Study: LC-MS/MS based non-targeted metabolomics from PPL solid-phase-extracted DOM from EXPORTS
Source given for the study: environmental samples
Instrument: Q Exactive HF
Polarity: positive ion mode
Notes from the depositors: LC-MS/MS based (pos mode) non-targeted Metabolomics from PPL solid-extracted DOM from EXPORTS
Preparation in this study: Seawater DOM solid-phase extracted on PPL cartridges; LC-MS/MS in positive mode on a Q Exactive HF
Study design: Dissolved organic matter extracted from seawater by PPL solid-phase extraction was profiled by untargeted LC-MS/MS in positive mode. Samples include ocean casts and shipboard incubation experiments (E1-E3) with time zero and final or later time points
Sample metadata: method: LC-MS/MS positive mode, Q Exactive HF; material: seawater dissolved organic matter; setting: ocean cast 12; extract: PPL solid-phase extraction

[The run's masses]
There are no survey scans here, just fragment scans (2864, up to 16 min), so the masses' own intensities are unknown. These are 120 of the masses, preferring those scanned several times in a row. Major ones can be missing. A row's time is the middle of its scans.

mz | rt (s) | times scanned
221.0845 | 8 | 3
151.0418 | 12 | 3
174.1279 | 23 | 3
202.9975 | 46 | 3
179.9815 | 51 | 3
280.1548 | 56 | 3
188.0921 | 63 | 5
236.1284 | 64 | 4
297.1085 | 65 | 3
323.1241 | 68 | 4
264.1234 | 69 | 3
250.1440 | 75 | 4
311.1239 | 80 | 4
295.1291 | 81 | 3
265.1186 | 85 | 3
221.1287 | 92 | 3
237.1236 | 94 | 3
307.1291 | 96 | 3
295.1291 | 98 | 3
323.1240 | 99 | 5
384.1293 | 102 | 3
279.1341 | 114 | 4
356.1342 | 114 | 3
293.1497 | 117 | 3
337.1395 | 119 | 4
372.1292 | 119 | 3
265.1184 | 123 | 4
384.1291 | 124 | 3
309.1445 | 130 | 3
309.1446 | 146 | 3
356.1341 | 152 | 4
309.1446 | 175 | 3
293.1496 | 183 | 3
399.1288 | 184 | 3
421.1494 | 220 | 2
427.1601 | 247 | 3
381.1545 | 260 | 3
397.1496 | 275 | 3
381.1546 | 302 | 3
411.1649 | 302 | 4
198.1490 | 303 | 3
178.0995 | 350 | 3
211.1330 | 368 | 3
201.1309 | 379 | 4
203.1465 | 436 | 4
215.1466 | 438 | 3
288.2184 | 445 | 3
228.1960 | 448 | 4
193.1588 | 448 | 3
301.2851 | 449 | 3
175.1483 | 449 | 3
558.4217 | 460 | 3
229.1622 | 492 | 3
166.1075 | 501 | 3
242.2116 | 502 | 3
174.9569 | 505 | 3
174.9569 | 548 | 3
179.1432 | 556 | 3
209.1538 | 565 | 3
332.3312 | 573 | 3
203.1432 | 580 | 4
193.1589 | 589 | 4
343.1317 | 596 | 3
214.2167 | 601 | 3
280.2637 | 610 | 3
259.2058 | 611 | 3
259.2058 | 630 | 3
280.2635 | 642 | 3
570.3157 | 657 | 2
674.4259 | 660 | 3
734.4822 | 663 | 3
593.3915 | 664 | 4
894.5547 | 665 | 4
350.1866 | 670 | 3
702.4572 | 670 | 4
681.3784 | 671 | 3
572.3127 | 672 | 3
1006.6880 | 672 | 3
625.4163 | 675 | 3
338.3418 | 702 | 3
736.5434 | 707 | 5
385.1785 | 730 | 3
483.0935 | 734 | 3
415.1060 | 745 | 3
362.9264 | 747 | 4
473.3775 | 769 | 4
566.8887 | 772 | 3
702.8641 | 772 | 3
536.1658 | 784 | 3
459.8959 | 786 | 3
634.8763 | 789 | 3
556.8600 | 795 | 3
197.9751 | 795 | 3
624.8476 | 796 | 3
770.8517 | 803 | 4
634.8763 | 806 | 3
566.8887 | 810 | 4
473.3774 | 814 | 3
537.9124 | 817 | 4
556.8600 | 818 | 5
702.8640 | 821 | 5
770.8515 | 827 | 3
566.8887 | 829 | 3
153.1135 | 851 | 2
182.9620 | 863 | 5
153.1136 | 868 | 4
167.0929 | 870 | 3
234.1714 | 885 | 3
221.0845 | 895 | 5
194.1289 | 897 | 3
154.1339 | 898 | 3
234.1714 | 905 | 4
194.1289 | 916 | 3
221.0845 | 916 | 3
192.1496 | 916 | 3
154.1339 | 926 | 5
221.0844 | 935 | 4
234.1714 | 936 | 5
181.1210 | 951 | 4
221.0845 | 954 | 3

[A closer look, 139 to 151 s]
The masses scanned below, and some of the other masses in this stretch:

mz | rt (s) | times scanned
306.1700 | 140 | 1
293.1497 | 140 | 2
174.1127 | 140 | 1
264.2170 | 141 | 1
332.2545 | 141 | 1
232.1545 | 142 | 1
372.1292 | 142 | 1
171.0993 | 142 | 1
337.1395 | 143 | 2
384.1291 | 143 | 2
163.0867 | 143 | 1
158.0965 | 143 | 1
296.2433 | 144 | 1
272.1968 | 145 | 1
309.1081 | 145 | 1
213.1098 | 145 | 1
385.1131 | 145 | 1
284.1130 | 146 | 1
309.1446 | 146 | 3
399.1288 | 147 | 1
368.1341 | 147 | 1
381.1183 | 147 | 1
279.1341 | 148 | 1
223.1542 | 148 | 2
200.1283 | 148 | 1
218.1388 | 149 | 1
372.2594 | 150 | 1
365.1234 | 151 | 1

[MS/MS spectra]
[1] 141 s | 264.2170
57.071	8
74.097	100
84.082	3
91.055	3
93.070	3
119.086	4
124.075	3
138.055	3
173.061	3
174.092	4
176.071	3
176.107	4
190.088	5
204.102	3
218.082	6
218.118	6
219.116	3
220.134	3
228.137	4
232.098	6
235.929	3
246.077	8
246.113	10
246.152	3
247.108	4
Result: Ion formula probably C13H30NO4+. Estimated probability 0.72.
Peaks: 57.071 = C4H9+; 74.097 = C4H12N+

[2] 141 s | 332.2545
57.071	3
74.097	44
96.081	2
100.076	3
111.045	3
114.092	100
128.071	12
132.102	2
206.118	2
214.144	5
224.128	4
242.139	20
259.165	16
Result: Ion formula probably C16H34N3O4+. Estimated probability 0.61.
Peaks: 74.097 = C4H12N+; 114.092 = C6H12NO+; 128.071 = C6H10NO2+; 214.144 = C11H20NO3+; 259.165 = C12H23N2O4+

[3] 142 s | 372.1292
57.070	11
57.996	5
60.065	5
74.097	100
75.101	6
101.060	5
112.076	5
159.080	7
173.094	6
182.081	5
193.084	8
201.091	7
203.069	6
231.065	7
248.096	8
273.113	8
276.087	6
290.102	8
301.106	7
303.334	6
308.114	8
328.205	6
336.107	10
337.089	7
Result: Likely formula C16H21NO9 ([M+H]+, ion C16H22NO9+). This scan alone may not settle the call. Estimated probability 0.78.
Peaks: 57.070 = C4H9+; 74.097 = C4H12N+; 101.060 = C5H9O2+; 112.076 = C6H10NO+; 159.080 = C11H11O+; 231.065 = C13H11O4+; 276.087 = C14H14NO5+; 308.114 = C15H18NO6+

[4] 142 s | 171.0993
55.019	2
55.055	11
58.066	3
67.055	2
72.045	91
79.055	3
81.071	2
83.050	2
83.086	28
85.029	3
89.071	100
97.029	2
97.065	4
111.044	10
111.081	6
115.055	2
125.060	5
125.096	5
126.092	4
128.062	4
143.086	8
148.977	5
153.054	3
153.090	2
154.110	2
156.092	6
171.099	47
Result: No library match. No confident formula. Fragments with one fitting formula: 111.044 C6H7O2+.

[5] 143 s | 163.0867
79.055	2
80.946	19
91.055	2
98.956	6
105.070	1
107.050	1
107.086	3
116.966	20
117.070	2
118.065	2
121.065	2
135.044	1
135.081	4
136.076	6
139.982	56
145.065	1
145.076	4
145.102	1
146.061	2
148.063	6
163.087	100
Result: Ion formula probably C9H11N2O+.

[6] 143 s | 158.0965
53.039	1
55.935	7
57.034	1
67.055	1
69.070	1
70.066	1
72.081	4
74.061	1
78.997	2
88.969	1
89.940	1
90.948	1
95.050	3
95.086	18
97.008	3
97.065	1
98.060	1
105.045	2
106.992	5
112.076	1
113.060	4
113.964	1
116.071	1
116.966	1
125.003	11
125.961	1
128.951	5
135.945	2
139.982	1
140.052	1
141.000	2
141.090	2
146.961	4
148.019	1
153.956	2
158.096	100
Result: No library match. No confident formula. Fragments with one fitting formula: 95.086 C7H11+, 53.039 C4H5+.

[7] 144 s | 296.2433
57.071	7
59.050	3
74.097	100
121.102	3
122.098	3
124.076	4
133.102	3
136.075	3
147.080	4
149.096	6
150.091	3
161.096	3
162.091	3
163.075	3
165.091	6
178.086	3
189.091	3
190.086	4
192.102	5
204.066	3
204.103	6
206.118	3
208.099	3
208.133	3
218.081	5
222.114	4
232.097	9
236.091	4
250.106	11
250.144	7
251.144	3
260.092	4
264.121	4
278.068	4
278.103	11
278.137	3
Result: Ion formula probably C14H34NO5+. The call may need more than this one scan. Estimated probability 0.75.
Peaks: 57.071 = C4H9+; 149.096 = C10H13O+

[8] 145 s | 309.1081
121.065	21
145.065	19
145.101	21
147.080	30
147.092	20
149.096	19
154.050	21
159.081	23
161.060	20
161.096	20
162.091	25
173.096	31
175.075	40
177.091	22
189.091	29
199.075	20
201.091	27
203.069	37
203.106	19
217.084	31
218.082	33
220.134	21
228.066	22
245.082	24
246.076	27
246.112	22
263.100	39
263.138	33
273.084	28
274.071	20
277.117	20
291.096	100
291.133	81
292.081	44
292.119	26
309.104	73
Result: Ion formula probably C14H17N2O6+. This scan alone may not settle the call.

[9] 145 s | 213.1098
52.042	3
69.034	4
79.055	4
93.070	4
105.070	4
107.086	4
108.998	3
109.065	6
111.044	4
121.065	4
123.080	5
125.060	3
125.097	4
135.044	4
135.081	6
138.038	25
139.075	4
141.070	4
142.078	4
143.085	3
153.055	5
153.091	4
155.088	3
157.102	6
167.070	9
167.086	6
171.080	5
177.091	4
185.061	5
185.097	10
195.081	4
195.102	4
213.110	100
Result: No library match. No confident formula.

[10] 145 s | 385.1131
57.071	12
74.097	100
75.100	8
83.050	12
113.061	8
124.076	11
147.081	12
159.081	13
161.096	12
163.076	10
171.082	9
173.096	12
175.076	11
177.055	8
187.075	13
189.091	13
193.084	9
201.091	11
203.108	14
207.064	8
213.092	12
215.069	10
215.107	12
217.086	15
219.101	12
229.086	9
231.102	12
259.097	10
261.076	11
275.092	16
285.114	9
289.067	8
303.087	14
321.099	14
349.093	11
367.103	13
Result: Ion formula probably C17H21O10+. Estimated probability 0.60.
Peaks: 57.071 = C4H9+; 83.050 = C5H7O+; 113.061 = C6H9O2+; 147.081 = C10H11O+; 159.081 = C11H11O+; 161.096 = C11H13O+; 163.076 = C10H11O2+; 171.082 = C12H11O+; 173.096 = C12H13O+; 175.076 = C11H11O2+; 177.055 = C10H9O3+; 187.075 = C12H11O2+; 189.091 = C12H13O2+; 201.091 = C13H13O2+; 203.108 = C13H15O2+; 213.092 = C14H13O2+; 215.107 = C14H15O2+; 229.086 = C14H13O3+; 231.102 = C14H15O3+; 259.097 = C15H15O4+; 275.092 = C15H15O5+; 303.087 = C16H15O6+; 321.099 = C16H17O7+; 349.093 = C17H17O8+; 367.103 = C17H19O9+

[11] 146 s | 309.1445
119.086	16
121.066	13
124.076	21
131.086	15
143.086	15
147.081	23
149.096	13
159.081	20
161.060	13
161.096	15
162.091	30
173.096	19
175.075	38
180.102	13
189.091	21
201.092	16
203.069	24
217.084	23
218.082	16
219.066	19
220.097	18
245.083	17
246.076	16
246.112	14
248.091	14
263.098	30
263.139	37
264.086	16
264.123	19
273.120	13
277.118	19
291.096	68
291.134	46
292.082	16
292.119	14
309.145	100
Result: Ion formula probably C15H21N2O5+. Estimated probability 0.78.
Peaks: 119.086 = C9H11+; 121.066 = C8H9O+; 124.076 = C7H10NO+; 131.086 = C10H11+; 143.086 = C11H11+; 147.081 = C10H11O+; 149.096 = C10H13O+; 159.081 = C11H11O+; 161.060 = C10H9O2+; 161.096 = C11H13O+; 162.091 = C10H12NO+; 173.096 = C12H13O+; 175.075 = C11H11O2+; 180.102 = C10H14NO2+; 189.091 = C12H13O2+; 201.092 = C13H13O2+; 218.082 = C12H12NO3+; 219.066 = C12H11O4+; 220.097 = C12H14NO3+; 245.083 = C14H13O4+; 246.076 = C13H12NO4+; 264.123 = C14H18NO4+; 291.134 = C15H19N2O4+; 292.119 = C15H18NO5+; 309.145 = C15H21N2O5+ precursor

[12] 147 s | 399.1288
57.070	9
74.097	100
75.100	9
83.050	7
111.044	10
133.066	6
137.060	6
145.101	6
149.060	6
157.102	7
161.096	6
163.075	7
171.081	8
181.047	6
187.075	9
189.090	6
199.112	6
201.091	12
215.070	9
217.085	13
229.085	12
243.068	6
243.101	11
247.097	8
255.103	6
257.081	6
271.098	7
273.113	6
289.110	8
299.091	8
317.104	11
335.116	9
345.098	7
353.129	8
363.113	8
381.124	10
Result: Ion formula probably C18H23O10+. Another ion of the same compound would help confirm this. Much of the strong signal is not assigned to this ion.

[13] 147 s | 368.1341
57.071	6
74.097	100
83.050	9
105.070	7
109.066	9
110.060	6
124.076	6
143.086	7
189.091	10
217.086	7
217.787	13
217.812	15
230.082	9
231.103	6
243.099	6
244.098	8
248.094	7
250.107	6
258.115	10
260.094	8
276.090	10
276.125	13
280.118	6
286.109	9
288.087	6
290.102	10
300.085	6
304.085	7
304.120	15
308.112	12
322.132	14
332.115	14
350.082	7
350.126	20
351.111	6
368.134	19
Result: Likely formula C17H21NO8 ([M+H]+, ion C17H22NO8+). Estimated probability 0.84.
Peaks: 57.071 = C4H9+; 74.097 = C4H12N+; 83.050 = C5H7O+; 105.070 = C8H9+; 109.066 = C7H9O+; 110.060 = C6H8NO+; 124.076 = C7H10NO+; 143.086 = C11H11+; 189.091 = C12H13O2+; 217.086 = C13H13O3+; 230.082 = C13H12NO3+; 231.103 = C14H15O3+; 244.098 = C14H14NO3+; 276.125 = C15H18NO4+; 286.109 = C16H16NO4+; 288.087 = C15H14NO5+; 290.102 = C12H18O8+•; 304.120 = C16H18NO5+; 332.115 = C17H18NO6+; 350.126 = C17H20NO7+; 368.134 = C17H22NO8+ precursor

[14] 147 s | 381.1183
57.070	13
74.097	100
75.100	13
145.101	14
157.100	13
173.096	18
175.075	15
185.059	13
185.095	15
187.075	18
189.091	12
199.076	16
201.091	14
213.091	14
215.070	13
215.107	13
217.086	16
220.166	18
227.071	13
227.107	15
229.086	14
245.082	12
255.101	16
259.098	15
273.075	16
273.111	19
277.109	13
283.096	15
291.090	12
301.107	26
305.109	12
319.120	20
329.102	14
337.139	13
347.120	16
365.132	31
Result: Composition C18H21O9+; not identified further. This scan alone may not settle the call.

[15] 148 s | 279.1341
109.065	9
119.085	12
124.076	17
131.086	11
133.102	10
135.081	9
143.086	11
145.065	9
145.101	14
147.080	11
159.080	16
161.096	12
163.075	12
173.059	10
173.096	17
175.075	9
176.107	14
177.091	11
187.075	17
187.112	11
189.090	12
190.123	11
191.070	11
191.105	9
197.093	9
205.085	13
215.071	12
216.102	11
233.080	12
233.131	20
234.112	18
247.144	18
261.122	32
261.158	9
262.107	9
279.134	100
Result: Likely formula C14H18N2O4 ([M+H]+, ion C14H19N2O4+). This scan alone may not settle the call. Estimated probability 0.77.
Peaks: 109.065 = C7H9O+; 119.085 = C9H11+; 124.076 = C7H10NO+; 131.086 = C10H11+; 133.102 = C10H13+; 135.081 = C9H11O+; 143.086 = C11H11+; 145.065 = C10H9O+; 145.101 = C11H13+; 147.080 = C10H11O+; 159.080 = C11H11O+; 161.096 = C11H13O+; 173.096 = C12H13O+; 177.091 = C11H13O2+; 187.112 = C13H15O+; 190.123 = C12H16NO+; 191.070 = C11H11O3+; 197.093 = C9H13N2O3+; 215.071 = C13H11O3+; 279.134 = C14H19N2O4+ precursor
Candidates for C14H18N2O4 [M+H]+, with the chance of each: C=CCC1(C(C)C#CC(C)O)C(=O)NC(=O)N(C)C1=O: 0.10; none of these: 0.90

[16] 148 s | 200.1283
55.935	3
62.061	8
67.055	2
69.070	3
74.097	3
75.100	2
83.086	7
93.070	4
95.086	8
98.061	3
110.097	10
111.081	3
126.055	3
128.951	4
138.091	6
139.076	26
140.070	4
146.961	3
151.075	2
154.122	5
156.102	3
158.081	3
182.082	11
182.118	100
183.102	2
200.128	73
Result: Composition C10H18NO3+; not identified further. Estimated probability 0.96.
Peaks: 62.061 = C2H8NO+; 83.086 = C6H11+; 95.086 = C7H11+; 110.097 = C7H12N+; 138.091 = C8H12NO+; 139.076 = C8H11O2+; 140.070 = C7H10NO2+; 154.122 = C9H16NO+; 182.118 = C10H16NO2+; 200.128 = C10H18NO3+ precursor

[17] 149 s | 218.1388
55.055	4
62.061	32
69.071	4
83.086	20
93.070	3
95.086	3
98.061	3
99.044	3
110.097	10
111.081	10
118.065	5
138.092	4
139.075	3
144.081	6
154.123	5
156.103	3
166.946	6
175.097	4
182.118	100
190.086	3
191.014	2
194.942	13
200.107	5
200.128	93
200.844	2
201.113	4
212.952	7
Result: Composition C10H20NO4+; not identified further. Estimated probability 1.00.
Peaks: 62.061 = C2H8NO+; 83.086 = C6H11+; 110.097 = C7H12N+; 111.081 = C7H11O+; 118.065 = C8H8N+; 138.092 = C8H12NO+; 154.123 = C9H16NO+; 175.097 = C8H15O4+; 182.118 = C10H16NO2+; 200.128 = C10H18NO3+

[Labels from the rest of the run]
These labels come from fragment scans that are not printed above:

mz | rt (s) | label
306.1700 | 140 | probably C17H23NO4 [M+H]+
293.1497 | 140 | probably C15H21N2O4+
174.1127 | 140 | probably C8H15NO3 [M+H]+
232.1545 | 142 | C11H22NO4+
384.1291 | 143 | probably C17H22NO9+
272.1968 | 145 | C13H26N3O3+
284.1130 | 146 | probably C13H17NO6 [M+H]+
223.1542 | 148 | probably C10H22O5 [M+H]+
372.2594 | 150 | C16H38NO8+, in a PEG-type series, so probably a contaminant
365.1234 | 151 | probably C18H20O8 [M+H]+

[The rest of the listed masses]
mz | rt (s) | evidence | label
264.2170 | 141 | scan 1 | tentatively C13H30NO4+
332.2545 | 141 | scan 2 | tentatively C16H34N3O4+
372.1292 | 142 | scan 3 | probably C16H21NO9 [M+H]+
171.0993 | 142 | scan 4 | not assigned
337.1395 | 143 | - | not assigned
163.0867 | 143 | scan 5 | tentatively C9H11N2O+
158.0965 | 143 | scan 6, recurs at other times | not assigned (perhaps background, or a peak's tail)
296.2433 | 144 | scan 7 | tentatively C14H34NO5+
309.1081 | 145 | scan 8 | tentatively C14H17N2O6+
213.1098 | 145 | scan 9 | not assigned
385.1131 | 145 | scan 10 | tentatively C17H21O10+
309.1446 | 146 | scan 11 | tentatively C15H21N2O5+
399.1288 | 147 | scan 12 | tentatively C18H23O10+ (the spectrum may be mixed)
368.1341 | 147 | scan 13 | probably C17H21NO8 [M+H]+
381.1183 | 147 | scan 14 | probably C18H21O9+
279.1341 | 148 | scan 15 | probably C14H18N2O4 [M+H]+
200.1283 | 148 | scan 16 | C10H18NO3+
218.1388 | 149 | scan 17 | C10H20NO4+